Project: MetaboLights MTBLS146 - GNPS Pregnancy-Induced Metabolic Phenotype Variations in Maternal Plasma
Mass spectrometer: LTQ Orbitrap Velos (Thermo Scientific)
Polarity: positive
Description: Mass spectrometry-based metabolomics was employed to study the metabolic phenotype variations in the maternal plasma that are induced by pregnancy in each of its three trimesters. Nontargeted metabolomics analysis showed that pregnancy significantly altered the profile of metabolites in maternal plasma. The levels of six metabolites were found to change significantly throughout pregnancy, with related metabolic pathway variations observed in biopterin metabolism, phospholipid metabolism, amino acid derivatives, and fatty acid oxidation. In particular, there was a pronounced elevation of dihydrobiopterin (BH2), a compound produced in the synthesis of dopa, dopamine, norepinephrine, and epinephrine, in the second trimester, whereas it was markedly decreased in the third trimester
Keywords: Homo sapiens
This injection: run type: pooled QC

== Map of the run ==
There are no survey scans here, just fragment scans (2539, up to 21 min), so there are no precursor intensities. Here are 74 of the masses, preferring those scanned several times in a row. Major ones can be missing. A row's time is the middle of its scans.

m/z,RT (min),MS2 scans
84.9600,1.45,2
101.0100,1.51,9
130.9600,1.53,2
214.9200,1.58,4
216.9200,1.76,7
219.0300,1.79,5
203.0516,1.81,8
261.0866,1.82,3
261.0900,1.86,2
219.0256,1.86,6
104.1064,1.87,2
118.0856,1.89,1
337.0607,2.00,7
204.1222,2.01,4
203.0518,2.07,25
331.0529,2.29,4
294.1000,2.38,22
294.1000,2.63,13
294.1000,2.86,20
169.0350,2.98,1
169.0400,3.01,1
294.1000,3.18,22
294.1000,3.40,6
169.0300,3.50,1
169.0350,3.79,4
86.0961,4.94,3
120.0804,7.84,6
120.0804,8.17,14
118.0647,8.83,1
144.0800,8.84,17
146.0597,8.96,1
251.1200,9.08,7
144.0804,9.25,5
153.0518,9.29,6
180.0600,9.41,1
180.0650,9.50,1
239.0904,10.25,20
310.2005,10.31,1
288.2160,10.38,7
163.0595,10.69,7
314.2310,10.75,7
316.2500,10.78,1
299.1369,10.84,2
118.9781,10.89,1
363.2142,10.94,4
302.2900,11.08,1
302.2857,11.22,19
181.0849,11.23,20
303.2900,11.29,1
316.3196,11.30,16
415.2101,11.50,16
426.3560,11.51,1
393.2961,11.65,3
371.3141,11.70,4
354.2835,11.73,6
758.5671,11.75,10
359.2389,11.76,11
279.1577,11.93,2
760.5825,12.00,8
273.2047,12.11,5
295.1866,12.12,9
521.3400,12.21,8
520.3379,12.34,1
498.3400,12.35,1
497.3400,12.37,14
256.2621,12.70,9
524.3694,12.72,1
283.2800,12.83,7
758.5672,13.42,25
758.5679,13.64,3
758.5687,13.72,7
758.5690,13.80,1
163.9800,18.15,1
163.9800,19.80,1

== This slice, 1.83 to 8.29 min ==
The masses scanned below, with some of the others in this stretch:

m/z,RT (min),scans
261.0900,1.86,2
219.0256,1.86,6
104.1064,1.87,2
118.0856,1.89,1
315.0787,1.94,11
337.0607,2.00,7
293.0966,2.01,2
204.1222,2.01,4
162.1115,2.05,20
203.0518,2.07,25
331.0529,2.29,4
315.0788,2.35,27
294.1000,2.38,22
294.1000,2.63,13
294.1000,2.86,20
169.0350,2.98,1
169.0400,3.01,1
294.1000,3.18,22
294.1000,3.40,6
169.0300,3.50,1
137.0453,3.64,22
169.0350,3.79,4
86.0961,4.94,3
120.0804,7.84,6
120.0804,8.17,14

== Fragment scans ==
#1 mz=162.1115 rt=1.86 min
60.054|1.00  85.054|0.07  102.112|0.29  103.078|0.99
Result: Ion formula probably C7H16NO3+. A better scan would help confirm this. Some main peaks are unassigned, so the spectrum may be mixed.

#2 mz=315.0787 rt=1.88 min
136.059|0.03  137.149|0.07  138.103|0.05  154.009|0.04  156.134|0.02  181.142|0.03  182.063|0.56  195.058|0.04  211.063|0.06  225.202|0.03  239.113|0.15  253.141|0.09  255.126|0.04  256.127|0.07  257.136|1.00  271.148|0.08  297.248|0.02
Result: Ion formula probably C10H16N2NaO8+. A better scan would help confirm this. Some main peaks are unassigned, so the spectrum may be mixed.

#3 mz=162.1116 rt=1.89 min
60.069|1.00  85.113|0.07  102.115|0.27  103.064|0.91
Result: Ion formula probably C7H16NO3+. A better scan would help confirm this. Some main peaks are unassigned, so the spectrum may be mixed.

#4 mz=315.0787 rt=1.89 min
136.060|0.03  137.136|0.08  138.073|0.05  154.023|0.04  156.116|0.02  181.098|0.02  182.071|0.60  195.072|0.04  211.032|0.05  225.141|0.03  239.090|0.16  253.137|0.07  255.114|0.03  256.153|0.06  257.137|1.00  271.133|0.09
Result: Ion formula probably C10H16N2NaO8+. A better scan would help confirm this. Some main peaks are unassigned, so the spectrum may be mixed.

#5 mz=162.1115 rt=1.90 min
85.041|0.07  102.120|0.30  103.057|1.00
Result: Ion formula probably C7H16NO3+. Some main peaks are unassigned, so the spectrum may be mixed.

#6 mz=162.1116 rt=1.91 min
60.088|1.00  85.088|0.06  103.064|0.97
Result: Ion formula probably C7H16NO3+. Some main peaks are unassigned, so the spectrum may be mixed.

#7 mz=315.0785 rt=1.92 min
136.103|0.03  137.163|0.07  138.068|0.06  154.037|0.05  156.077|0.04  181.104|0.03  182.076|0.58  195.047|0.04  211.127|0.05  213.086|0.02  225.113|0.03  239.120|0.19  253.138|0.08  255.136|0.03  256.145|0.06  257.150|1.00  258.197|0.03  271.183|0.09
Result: Ion formula probably C10H16N2NaO8+. A better scan would help confirm this. Some main peaks are unassigned, so the spectrum may be mixed.

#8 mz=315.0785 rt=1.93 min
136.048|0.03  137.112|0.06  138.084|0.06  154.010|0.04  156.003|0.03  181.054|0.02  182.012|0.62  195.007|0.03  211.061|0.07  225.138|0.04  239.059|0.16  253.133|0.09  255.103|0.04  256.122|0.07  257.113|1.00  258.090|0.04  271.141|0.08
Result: Ion formula probably C10H16N2NaO8+. A better scan would help confirm this. Some main peaks are unassigned, so the spectrum may be mixed.

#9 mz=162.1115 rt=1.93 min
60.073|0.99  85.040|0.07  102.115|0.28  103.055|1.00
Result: Ion formula probably C7H16NO3+. A better scan would help confirm this. Some main peaks are unassigned, so the spectrum may be mixed.

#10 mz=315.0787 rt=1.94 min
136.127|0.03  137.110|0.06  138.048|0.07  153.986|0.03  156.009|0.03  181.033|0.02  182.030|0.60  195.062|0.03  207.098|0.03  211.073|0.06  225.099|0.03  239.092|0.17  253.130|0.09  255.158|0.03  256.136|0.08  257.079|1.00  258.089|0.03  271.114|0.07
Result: C10H16N2O8, seen as [M+Na]+; assigned to EDTA, O=C(O)CN(CCN(CC(=O)O)CC(=O)O)CC(=O)O. Class: Carboxylic acids and derivatives. A better scan would help confirm this.
Candidates for C10H16N2O8 [M+Na]+, with the chance of each: EDTA, O=C(O)CN(CCN(CC(=O)O)CC(=O)O)CC(=O)O (90%); not listed (10%)
Peaks: 182.030: C4H8NO7+ (C6H8NNaO lost); 257.079: C10H13N2O6+

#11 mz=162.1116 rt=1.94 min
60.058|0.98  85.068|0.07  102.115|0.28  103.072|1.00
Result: Ion formula probably C7H16NO3+. A better scan would help confirm this. Some main peaks are unassigned, so the spectrum may be mixed.

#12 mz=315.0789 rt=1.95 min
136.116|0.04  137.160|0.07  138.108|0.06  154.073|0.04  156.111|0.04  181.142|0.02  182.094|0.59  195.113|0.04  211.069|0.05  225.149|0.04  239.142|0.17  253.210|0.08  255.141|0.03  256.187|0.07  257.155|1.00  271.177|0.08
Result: Composition C10H16N2NaO8+; not identified further. A better scan would help confirm this. Some main peaks are unassigned, so the spectrum may be mixed.

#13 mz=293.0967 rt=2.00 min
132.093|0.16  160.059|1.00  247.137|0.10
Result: C10H16N2O8, seen as [M+H]+; assigned to EDTA, O=C(O)CN(CCN(CC(=O)O)CC(=O)O)CC(=O)O.
Candidates for C10H16N2O8 [M+H]+, with the chance of each: EDTA, O=C(O)CN(CCN(CC(=O)O)CC(=O)O)CC(=O)O (96%); not listed (4%)
Peaks: 160.059: C6H10NO4+ from *CCN(CC(=O)O)CC(=O)O

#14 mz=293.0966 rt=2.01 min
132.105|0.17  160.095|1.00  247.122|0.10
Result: Composition C10H17N2O8+; not identified further. A better scan would help confirm this. Some main peaks are unassigned, so the spectrum may be mixed.

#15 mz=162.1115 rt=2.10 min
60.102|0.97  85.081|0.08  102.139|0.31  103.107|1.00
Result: Ion formula probably C7H16NO3+. A better scan would help confirm this. Some main peaks are unassigned, so the spectrum may be mixed.

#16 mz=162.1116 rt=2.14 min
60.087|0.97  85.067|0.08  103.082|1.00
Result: Ion formula probably C7H16NO3+. A better scan would help confirm this. Some main peaks are unassigned, so the spectrum may be mixed.

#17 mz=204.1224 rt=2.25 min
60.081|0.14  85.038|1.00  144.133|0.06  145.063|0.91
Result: Composition C9H18NO4+; not identified further. A better scan would help confirm this.

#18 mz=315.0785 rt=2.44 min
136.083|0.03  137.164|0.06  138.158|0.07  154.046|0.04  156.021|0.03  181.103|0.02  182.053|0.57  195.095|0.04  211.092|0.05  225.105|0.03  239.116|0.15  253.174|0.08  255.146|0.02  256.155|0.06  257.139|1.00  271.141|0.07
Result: Ion formula probably C10H16N2NaO8+. A better scan would help confirm this. Some main peaks are unassigned, so the spectrum may be mixed.

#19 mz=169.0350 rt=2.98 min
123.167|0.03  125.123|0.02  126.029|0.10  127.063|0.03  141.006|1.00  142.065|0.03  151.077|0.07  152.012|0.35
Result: Ion formula probably C5H5N4O3+. A better scan would help confirm this. Some main peaks are unassigned, so the spectrum may be mixed.

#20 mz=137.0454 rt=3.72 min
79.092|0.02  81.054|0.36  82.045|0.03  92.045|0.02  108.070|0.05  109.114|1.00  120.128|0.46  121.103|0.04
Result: Ion formula probably C5H5N4O+. A better scan would help confirm this. Some main peaks are unassigned, so the spectrum may be mixed.

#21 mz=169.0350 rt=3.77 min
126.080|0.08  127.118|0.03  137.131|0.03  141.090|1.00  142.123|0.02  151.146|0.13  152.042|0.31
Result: Ion formula probably C5H5N4O3+. A better scan would help confirm this. Some main peaks are unassigned, so the spectrum may be mixed.

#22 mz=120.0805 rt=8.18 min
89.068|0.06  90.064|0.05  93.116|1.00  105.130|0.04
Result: Ion formula probably C8H10N+. A better scan would help confirm this. Some main peaks are unassigned, so the spectrum may be mixed.

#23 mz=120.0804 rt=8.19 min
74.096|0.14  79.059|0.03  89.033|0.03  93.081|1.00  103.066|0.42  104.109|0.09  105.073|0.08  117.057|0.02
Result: Ion formula probably C8H10N+. A better scan would help confirm this. Some main peaks are unassigned, so the spectrum may be mixed.

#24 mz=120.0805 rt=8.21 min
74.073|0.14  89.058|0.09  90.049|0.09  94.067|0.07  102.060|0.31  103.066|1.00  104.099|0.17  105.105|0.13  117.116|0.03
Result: Ion formula probably C8H10N+. A better scan would help confirm this. Some main peaks are unassigned, so the spectrum may be mixed.

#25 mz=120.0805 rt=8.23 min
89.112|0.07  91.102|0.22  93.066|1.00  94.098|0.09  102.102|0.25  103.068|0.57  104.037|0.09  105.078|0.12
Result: Ion formula probably C8H10N+. A better scan would help confirm this. Some main peaks are unassigned, so the spectrum may be mixed.

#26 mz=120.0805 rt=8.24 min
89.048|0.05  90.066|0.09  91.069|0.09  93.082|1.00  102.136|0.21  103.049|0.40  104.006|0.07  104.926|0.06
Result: Ion formula probably C8H10N+. A better scan would help confirm this. Some main peaks are unassigned, so the spectrum may be mixed.

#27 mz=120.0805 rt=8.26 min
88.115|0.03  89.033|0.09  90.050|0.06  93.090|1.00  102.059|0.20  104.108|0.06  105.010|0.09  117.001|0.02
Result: Ion formula probably C8H10N+. A better scan would help confirm this. Some main peaks are unassigned, so the spectrum may be mixed.

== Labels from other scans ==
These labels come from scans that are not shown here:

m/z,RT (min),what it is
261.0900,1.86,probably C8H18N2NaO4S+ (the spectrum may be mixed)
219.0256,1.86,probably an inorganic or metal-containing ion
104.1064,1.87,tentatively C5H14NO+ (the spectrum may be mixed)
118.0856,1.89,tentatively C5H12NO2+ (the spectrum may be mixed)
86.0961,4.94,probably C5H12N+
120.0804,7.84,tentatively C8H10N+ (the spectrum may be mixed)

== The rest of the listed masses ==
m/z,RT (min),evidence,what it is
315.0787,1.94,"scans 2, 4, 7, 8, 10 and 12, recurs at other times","likely EDTA, C10H16N2O8 [M+Na]+, usually a lab contaminant (perhaps background, or a peak's tail)"
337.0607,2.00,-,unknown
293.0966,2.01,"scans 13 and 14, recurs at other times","EDTA, C10H16N2O8 [M+H]+, usually a lab contaminant (perhaps background, or a peak's tail)"
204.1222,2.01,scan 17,probably C9H18NO4+
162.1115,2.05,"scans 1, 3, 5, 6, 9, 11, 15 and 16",tentatively C7H16NO3+ (the spectrum may be mixed)
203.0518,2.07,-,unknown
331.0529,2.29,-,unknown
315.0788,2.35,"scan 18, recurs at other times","tentatively C10H16N2NaO8+ (the spectrum may be mixed) (perhaps background, or a peak's tail)"
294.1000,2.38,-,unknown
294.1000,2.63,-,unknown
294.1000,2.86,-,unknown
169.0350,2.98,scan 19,tentatively C5H5N4O3+ (the spectrum may be mixed)
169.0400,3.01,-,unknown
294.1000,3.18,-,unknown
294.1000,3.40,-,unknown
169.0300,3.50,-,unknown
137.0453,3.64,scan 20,tentatively C5H5N4O+ (the spectrum may be mixed)
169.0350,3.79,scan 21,tentatively C5H5N4O3+ (the spectrum may be mixed)
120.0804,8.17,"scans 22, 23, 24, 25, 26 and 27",tentatively C8H10N+ (the spectrum may be mixed)